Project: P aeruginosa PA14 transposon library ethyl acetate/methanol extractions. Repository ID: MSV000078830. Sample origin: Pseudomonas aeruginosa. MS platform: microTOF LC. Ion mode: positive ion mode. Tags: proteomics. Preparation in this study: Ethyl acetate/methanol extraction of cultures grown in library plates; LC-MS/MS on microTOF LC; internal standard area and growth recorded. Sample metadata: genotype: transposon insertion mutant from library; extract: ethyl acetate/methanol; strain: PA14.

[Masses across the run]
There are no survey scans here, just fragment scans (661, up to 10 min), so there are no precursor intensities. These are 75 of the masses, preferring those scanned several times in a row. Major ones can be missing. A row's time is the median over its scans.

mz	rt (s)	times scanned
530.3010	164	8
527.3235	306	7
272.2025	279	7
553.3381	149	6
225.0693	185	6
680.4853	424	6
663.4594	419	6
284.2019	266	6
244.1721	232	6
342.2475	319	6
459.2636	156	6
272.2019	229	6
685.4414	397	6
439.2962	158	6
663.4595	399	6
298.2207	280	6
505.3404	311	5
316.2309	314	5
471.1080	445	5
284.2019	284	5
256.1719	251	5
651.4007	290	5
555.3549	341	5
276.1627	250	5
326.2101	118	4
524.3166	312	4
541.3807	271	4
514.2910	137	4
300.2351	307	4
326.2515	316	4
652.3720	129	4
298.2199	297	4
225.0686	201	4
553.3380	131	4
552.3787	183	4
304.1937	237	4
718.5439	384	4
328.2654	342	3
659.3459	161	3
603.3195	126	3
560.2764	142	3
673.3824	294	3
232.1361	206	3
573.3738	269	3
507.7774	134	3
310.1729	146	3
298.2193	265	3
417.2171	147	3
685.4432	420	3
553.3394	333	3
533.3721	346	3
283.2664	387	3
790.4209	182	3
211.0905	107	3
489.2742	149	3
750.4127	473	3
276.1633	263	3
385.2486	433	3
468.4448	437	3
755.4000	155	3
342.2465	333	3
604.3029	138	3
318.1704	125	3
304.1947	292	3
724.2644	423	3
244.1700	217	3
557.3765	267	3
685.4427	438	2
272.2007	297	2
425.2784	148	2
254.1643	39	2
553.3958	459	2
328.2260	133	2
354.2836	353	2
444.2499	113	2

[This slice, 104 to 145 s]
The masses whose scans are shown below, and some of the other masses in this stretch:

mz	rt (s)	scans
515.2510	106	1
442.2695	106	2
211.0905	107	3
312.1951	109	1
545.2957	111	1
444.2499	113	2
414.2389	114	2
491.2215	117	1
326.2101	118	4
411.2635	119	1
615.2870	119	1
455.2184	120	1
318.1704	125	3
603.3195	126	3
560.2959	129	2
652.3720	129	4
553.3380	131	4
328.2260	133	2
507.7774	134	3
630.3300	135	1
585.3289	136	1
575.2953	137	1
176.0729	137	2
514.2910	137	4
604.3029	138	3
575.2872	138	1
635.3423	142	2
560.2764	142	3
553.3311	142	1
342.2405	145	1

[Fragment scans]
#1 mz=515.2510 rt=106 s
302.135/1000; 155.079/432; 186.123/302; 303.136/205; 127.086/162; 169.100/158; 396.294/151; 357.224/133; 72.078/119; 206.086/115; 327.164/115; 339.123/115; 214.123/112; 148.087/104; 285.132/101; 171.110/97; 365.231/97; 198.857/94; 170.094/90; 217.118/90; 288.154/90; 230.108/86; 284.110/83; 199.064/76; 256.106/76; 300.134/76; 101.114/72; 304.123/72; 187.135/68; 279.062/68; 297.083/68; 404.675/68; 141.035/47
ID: Likely formula C21H34N6O9 ([M+H]+, ion C21H35N6O9+). Confidence 0.84. Class: Carboxylic acids and derivatives. This scan alone may not settle the call.
Peak assignments: 127.086 = C6H11N2O+ | 148.087 = C8H10N3+ | 169.100 = C13H13+ | 186.123 = C8H16N3O2+ | 214.123 = C14H16NO+ | 297.083 = C11H13N4O6+
Candidates for C21H34N6O9 [M+H]+, with the chance of each: CC(C)C(NC(=O)C(N)CC(N)=O)C(=O)N1CCCC1C(=O)NCC(=O)NC(CCC(=O)O)C(=O)O (in silico), p=0.17 | something else, p=0.83

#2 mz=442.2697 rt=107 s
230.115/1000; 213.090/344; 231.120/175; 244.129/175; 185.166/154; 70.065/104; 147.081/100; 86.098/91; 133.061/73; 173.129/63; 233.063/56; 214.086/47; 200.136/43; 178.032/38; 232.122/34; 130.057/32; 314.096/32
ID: Likely formula C20H35N5O6 ([M+H]+, ion C20H36N5O6+). Confidence 0.83.
Peak assignments: 70.065 = C4H8N+ | 86.098 = C5H12N+ | 133.061 = C4H9N2O3+ | 147.081 = C10H11O+ | 173.129 = C8H17N2O2+ | 185.166 = C10H21N2O+ | 213.090 = C14H13O2+ | 214.086 = C13H12NO2+ | 244.129 = C10H18N3O4+ loss of C10H18N2O2
Candidates for C20H35N5O6 [M+H]+, with the chance of each: CCC(C)C(N)C(=O)NC(C(=O)N1CCCC1C(=O)NC(CC(N)=O)C(=O)O)C(C)C (in silico), p=0.06 | CC(C)CC(N)C(=O)NC(C(=O)N1CCCC1C(=O)NC(CC(N)=O)C(=O)O)C(C)C (in silico), p=0.04 | something else, p=0.90

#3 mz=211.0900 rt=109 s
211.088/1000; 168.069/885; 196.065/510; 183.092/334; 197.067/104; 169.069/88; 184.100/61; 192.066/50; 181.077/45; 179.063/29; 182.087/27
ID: Likely Pyocyanin, C[n+]1c2ccccc2nc2c([O-])cccc21 (C13H10N2O, [M+H]+). Confidence 0.89. Class: Diazanaphthalenes.
Peak assignments: 181.077 = C12H9N2+ loss of CH2O | 183.092 = C12H11N2+ loss of CO | 211.088 = C13H11N2O+ precursor
Candidates for C13H10N2O [M+H]+, with the chance of each: Pyocyanin, C[n+]1c2ccccc2nc2c([O-])cccc21, p=0.89 | something else, p=0.11

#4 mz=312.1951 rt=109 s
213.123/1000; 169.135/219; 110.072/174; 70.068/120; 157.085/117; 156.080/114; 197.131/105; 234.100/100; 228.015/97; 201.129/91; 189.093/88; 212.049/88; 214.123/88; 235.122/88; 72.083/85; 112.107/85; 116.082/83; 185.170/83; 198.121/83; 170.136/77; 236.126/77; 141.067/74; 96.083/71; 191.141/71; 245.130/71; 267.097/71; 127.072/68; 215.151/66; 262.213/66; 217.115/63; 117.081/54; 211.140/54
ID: [M+H]+ of C15H25N3O4; a weak lead is Val-pro-pro, CC(C)C(N)C(=O)N1CCCC1C(=O)N1CCCC1C(=O)O or something close to it. This scan alone may not settle the call. Confidence 0.60.
Peak assignments: 110.072 = C5H8N3+ | 116.082 = C4H10N3O+ loss of C11H16O3 | 141.067 = C6H9N2O2+ loss of C9H17NO2 | 156.080 = C11H10N+ | 157.085 = C8H13O3+ loss of C7H13N3O | 169.135 = C9H17N2O+ loss of C6H9NO3 | 189.093 = C12H13O2+ | 201.129 = C14H17O+ | 213.123 = C10H17N2O3+ loss of C5H9NO | 214.123 = C14H16NO+ | 236.126 = C13H18NO3+ loss of C2H8N2O | 245.130 = C14H17N2O2+
Candidates for C15H25N3O4 [M+H]+, with the chance of each: Val-pro-pro, CC(C)C(N)C(=O)N1CCCC1C(=O)N1CCCC1C(=O)O, p=0.32 | something else, p=0.68

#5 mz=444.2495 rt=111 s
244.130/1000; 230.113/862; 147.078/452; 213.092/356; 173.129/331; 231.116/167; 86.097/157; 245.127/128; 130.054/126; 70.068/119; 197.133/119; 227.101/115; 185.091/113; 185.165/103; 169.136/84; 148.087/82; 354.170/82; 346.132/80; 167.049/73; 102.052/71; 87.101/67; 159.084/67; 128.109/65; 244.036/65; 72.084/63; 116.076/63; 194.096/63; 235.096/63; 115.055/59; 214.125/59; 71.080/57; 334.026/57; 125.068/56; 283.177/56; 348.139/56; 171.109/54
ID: Likely formula C19H33N5O7 ([M+H]+, ion C19H34N5O7+). This scan alone may not settle the call. Confidence 0.82.
Peak assignments: 86.097 = C5H12N+ | 115.055 = C9H7+ | 148.087 = C8H10N3+ | 167.049 = C12H7O+ | 173.129 = C8H17N2O2+ | 185.091 = C8H13N2O3+ | 185.165 = C10H21N2O+ | 194.096 = C14H12N+ | 197.133 = C15H17+ | 213.092 = C14H13O2+ | 214.125 = C14H16NO+ | 230.113 = C9H16N3O4+ | 244.036 = C11H6N3O4+ | 245.127 = C9H17N4O4+ loss of C10H17NO3 | 346.132 = C12H20N5O7+ loss of C7H14
Candidates for C19H33N5O7 [M+H]+, with the chance of each: CC(C)C(NC(=O)C(N)C(C)O)C(=O)N1CCCC1C(=O)NC(CCC(N)=O)C(=O)O (in silico), p=0.06 | CCC(C)C(NC(=O)C(N)CO)C(=O)N1CCCC1C(=O)NC(CCC(N)=O)C(=O)O (in silico), p=0.04 | something else, p=0.90

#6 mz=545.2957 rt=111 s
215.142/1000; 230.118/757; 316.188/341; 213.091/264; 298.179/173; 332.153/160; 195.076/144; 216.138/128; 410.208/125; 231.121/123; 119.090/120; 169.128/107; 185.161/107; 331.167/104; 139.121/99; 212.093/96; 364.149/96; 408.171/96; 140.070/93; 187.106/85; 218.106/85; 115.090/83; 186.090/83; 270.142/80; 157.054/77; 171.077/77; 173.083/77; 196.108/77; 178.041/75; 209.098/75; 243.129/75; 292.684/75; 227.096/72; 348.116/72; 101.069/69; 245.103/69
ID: Likely formula C23H40N6O9 ([M+H]+, ion C23H41N6O9+). Confidence 0.85. Class: Carboxylic acids and derivatives. This scan alone may not settle the call.
Peak assignments: 139.121 = C8H15N2+ | 140.070 = C7H10NO2+ | 171.077 = C7H11N2O3+ | 186.090 = C12H12NO+ | 195.076 = C9H11N2O3+ | 196.108 = C9H14N3O2+ | 215.142 = C15H19O+ | 216.138 = C14H18NO+ | 227.096 = C5H15N4O6+ | 230.118 = C14H16NO2+ | 243.129 = C6H19N4O6+ | 331.167 = C11H27N2O9+ | 348.116 = C11H18N5O8+ loss of C12H23NO | 364.149 = C12H22N5O8+ loss of C11H19NO | 408.171 = C14H26N5O9+ loss of C9H15N
Candidates for C23H40N6O9 [M+H]+, with the chance of each: CC(C)C(NC(=O)C1CCCN1C(=O)C(NC(=O)C(CCC(N)=O)NC(=O)C(N)C(C)O)C(C)O)C(=O)O (in silico), p=0.15 | something else, p=0.85

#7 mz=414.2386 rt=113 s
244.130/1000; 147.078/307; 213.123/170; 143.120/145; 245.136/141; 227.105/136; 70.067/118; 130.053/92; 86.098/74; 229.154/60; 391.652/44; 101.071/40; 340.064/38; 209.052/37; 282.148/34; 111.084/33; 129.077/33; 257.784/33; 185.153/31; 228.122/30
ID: Ion formula probably C18H32N5O6+. This scan alone may not settle the call. Confidence 0.70.
Peak assignments: 86.098 = C5H12N+ | 101.071 = C4H9N2O+ | 147.078 = C5H11N2O3+ | 213.123 = C10H17N2O3+ | 227.105 = C15H15O2+ | 229.154 = C11H21N2O3+ loss of C7H11N3O3 | 244.130 = C10H18N3O4+ loss of C8H14N2O2

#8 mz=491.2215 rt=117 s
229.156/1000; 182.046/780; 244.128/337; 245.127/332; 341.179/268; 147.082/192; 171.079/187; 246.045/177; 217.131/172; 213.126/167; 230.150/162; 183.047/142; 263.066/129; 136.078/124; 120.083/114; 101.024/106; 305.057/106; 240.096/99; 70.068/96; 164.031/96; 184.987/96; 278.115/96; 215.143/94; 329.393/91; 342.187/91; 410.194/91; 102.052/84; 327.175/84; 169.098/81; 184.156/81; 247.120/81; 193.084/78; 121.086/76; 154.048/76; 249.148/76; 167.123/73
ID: Likely formula C20H34N4O8S ([M+H]+, ion C20H35N4O8S+). Confidence 0.91. Class: Polypeptides. This scan alone may not settle the call.
Peak assignments: 101.024 = C4H5O3+ | 120.083 = C5H14NS+ | 121.086 = C5H13O3+ | 136.078 = C5H14NOS+ | 164.031 = C3H6N3O5+ | 169.098 = C8H13N2O2+ | 171.079 = C12H11O+ | 184.987 = C2H5N2O6S+ | 213.126 = C15H17O+ | 215.143 = C15H19O+ | 230.150 = C10H20N3O3+ | 240.096 = C10H14N3O4+ | 244.128 = C10H18N3O4+ | 246.045 = C9H12NO5S+ | 249.148 = C15H21O3+ | 305.057 = C9H13N4O6S+ loss of C11H22O2

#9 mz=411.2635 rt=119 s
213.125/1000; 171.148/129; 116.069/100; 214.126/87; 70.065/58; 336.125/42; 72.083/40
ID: [M+H]+ of C20H34N4O5; probably CC(C)C(N)C(=O)NC(C(=O)N1CCCC1C(=O)N1CCCC1C(=O)O)C(C)C or a near isomer. Confidence 0.74. Class: Polypeptides.
Peak assignments: 70.065 = C4H8N+ | 171.148 = C9H19N2O+ | 213.125 = C10H17N2O3+ loss of C10H18N2O2

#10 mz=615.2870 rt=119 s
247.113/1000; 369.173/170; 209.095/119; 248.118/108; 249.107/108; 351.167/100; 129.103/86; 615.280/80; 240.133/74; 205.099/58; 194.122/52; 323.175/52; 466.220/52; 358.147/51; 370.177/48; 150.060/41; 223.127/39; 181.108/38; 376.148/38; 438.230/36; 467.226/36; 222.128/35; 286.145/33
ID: Likely formula C26H42N6O9S ([M+H]+, ion C26H43N6O9S+). This scan alone may not settle the call. Confidence 0.89.
Peak assignments: 129.103 = C6H13N2O+ | 150.060 = C5H12NO2S+ | 194.122 = C8H20NO2S+ | 615.280 = C26H43N6O9S+ precursor
Candidates for C26H42N6O9S [M+H]+, with the chance of each: CSCCC(NC(=O)C1CCCN1C(=O)C(CCC(=O)O)NC(=O)C(CCCCN)NC(=O)C1CCC(=O)N1)C(=O)O (in silico), p=0.18 | something else, p=0.82

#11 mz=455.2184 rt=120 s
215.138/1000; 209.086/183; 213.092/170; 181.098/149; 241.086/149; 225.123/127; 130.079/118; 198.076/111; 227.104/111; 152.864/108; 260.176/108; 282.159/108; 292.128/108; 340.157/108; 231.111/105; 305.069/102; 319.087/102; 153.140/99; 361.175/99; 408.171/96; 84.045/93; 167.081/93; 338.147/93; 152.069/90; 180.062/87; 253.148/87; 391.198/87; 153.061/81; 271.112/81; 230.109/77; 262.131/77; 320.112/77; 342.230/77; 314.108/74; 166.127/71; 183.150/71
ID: Likely formula C20H30N4O8 ([M+H]+, ion C20H31N4O8+). This scan alone may not settle the call. Confidence 0.81.
Peak assignments: 84.045 = C4H6NO+ | 152.069 = C8H10NO2+ | 153.140 = C9H17N2+ | 167.081 = C8H11N2O2+ | 180.062 = C4H10N3O5+ | 181.098 = C9H13N2O2+ | 183.150 = C10H19N2O+ | 198.076 = C9H12NO4+ | 209.086 = C5H13N4O5+ | 213.092 = C14H13O2+ | 215.138 = C10H19N2O3+ | 225.123 = C11H17N2O3+ | 241.086 = C15H13O3+ | 253.148 = C8H21N4O5+ | 260.176 = C15H22N3O+ loss of C5H9NO7 | 271.112 = C8H19N2O8+ loss of C12H12N2 | 282.159 = C17H20N3O+ | 292.128 = C14H18N3O4+ loss of C6H13NO4 | 319.087 = C10H15N4O8+ loss of C10H16 | 391.198 = C19H27N4O5+ loss of CH2O2 + H2O
Candidates for C20H30N4O8 [M+H]+, with the chance of each: CC(C)C(NC(=O)C1CCCN1C(=O)C(CCC(=O)O)NC(=O)C1CCC(=O)N1)C(=O)O (in silico), p=0.13 | something else, p=0.87

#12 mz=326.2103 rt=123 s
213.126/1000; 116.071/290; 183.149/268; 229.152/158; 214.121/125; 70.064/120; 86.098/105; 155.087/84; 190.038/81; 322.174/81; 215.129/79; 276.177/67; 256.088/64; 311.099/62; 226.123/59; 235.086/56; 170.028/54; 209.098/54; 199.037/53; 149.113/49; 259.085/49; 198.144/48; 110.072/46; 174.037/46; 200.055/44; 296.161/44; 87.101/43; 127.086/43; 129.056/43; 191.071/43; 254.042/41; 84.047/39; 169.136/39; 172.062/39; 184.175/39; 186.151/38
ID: Likely formula C16H27N3O4 ([M+H]+, ion C16H28N3O4+). This scan alone may not settle the call. Confidence 0.82.
Peak assignments: 70.064 = C4H8N+ | 86.098 = C5H12N+ | 110.072 = C5H8N3+ | 116.071 = C5H10NO2+ | 127.086 = C6H11N2O+ loss of C10H17NO3 | 129.056 = C6H9O3+ loss of C10H19N3O | 155.087 = C12H11+ | 183.149 = C10H19N2O+ loss of C6H9NO3 | 226.123 = C15H16NO+ | 229.152 = C11H21N2O3+ loss of C5H7NO | 296.161 = C14H22N3O4+ loss of C2H6
Candidates for C16H27N3O4 [M+H]+, with the chance of each: Ile-Pro-Pro, CCC(C)C(N)C(=O)N1CCCC1C(=O)N1CCCC1C(=O)O, p=0.16 | Leu-Pro-Pro, CC(C)CC(N)C(=O)N1CCCC1C(=O)N1CCCC1C(=O)O, p=0.12 | something else, p=0.72

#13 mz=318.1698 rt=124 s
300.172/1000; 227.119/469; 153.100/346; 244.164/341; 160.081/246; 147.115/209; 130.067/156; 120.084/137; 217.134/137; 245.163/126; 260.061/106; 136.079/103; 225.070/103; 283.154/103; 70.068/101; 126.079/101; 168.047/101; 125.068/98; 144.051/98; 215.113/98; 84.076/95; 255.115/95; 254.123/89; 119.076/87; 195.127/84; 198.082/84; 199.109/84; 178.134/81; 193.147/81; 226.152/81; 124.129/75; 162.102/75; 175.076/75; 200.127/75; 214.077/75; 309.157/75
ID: Ion formula probably C18H24NO4+. This scan alone may not settle the call. Much of the strong signal is not assigned to this ion.

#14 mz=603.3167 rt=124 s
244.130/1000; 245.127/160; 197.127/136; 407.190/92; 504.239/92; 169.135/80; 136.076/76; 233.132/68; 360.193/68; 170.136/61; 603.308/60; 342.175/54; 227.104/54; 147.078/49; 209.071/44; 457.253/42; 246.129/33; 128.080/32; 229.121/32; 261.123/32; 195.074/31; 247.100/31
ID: [M+H]+ of C29H42N6O8; probably CC(C)C(N)C(=O)N1CCCC1C(=O)NC(Cc1ccc(O)cc1)C(=O)N1CCCC1C(=O)NC(CCC(N)=O)C(=O)O or a near isomer. Confidence 0.75. Class: Polypeptides.
Peak assignments: 136.076 = C8H10NO+ | 147.078 = C5H11N2O3+ | 169.135 = C9H17N2O+ | 197.127 = C10H17N2O2+ | 209.071 = C13H9N2O+ | 233.132 = C18H17+ | 244.130 = C10H18N3O4+ | 342.175 = C14H24N5O5+ | 603.308 = C29H43N6O8+ precursor

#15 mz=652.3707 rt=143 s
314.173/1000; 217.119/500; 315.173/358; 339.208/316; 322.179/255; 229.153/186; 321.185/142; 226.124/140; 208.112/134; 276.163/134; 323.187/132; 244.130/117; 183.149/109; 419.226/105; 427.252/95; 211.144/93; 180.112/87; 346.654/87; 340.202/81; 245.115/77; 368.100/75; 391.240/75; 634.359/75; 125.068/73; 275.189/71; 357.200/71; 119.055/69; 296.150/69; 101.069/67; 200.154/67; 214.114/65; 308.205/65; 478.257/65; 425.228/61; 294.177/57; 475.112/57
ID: Likely formula C30H49N7O9 ([M+H]+, ion C30H50N7O9+). This scan alone may not settle the call. Confidence 0.73.
Peak assignments: 180.112 = C9H14N3O+ | 183.149 = C10H19N2O+ | 208.112 = C15H14N+ | 211.144 = C11H19N2O2+ | 229.153 = C11H21N2O3+ | 275.189 = C15H23N4O+ | 294.177 = C10H24N5O5+ | 368.100 = C16H18NO9+ | 391.240 = C18H35N2O7+ | 634.359 = C30H48N7O8+ loss of H2O

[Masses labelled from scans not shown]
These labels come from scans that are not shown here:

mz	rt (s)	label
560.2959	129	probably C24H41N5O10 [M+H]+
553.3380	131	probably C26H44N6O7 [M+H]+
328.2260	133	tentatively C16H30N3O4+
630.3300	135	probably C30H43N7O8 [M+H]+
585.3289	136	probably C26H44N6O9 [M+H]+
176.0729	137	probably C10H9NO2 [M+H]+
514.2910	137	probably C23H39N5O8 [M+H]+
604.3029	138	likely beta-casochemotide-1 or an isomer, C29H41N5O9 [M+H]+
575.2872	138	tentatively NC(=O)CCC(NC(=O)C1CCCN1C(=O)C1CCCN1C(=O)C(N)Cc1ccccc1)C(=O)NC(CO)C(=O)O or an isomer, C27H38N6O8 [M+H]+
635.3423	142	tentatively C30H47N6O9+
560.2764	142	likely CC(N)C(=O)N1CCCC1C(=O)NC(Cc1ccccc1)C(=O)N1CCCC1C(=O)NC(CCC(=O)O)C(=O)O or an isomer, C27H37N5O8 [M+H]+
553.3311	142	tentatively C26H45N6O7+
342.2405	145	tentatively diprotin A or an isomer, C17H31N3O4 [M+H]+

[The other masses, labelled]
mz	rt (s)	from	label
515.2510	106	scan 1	probably C21H34N6O9 [M+H]+
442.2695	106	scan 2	probably C20H35N5O6 [M+H]+
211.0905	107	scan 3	likely Pyocyanin, C13H10N2O [M+H]+
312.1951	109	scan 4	tentatively Val-pro-pro or an isomer, C15H25N3O4 [M+H]+
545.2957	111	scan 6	probably C23H40N6O9 [M+H]+
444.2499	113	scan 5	probably C19H33N5O7 [M+H]+
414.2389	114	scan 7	tentatively C18H32N5O6+
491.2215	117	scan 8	probably C20H34N4O8S [M+H]+
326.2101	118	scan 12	probably C16H27N3O4 [M+H]+
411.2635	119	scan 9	likely CC(C)C(N)C(=O)NC(C(=O)N1CCCC1C(=O)N1CCCC1C(=O)O)C(C)C or an isomer, C20H34N4O5 [M+H]+
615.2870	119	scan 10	probably C26H42N6O9S [M+H]+
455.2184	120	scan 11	probably C20H30N4O8 [M+H]+
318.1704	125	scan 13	tentatively C18H24NO4+ (the spectrum may be mixed)
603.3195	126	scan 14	likely CC(C)C(N)C(=O)N1CCCC1C(=O)NC(Cc1ccc(O)cc1)C(=O)N1CCCC1C(=O)NC(CCC(N)=O)C(=O)O or an isomer, C29H42N6O8 [M+H]+
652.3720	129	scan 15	probably C30H49N7O9 [M+H]+
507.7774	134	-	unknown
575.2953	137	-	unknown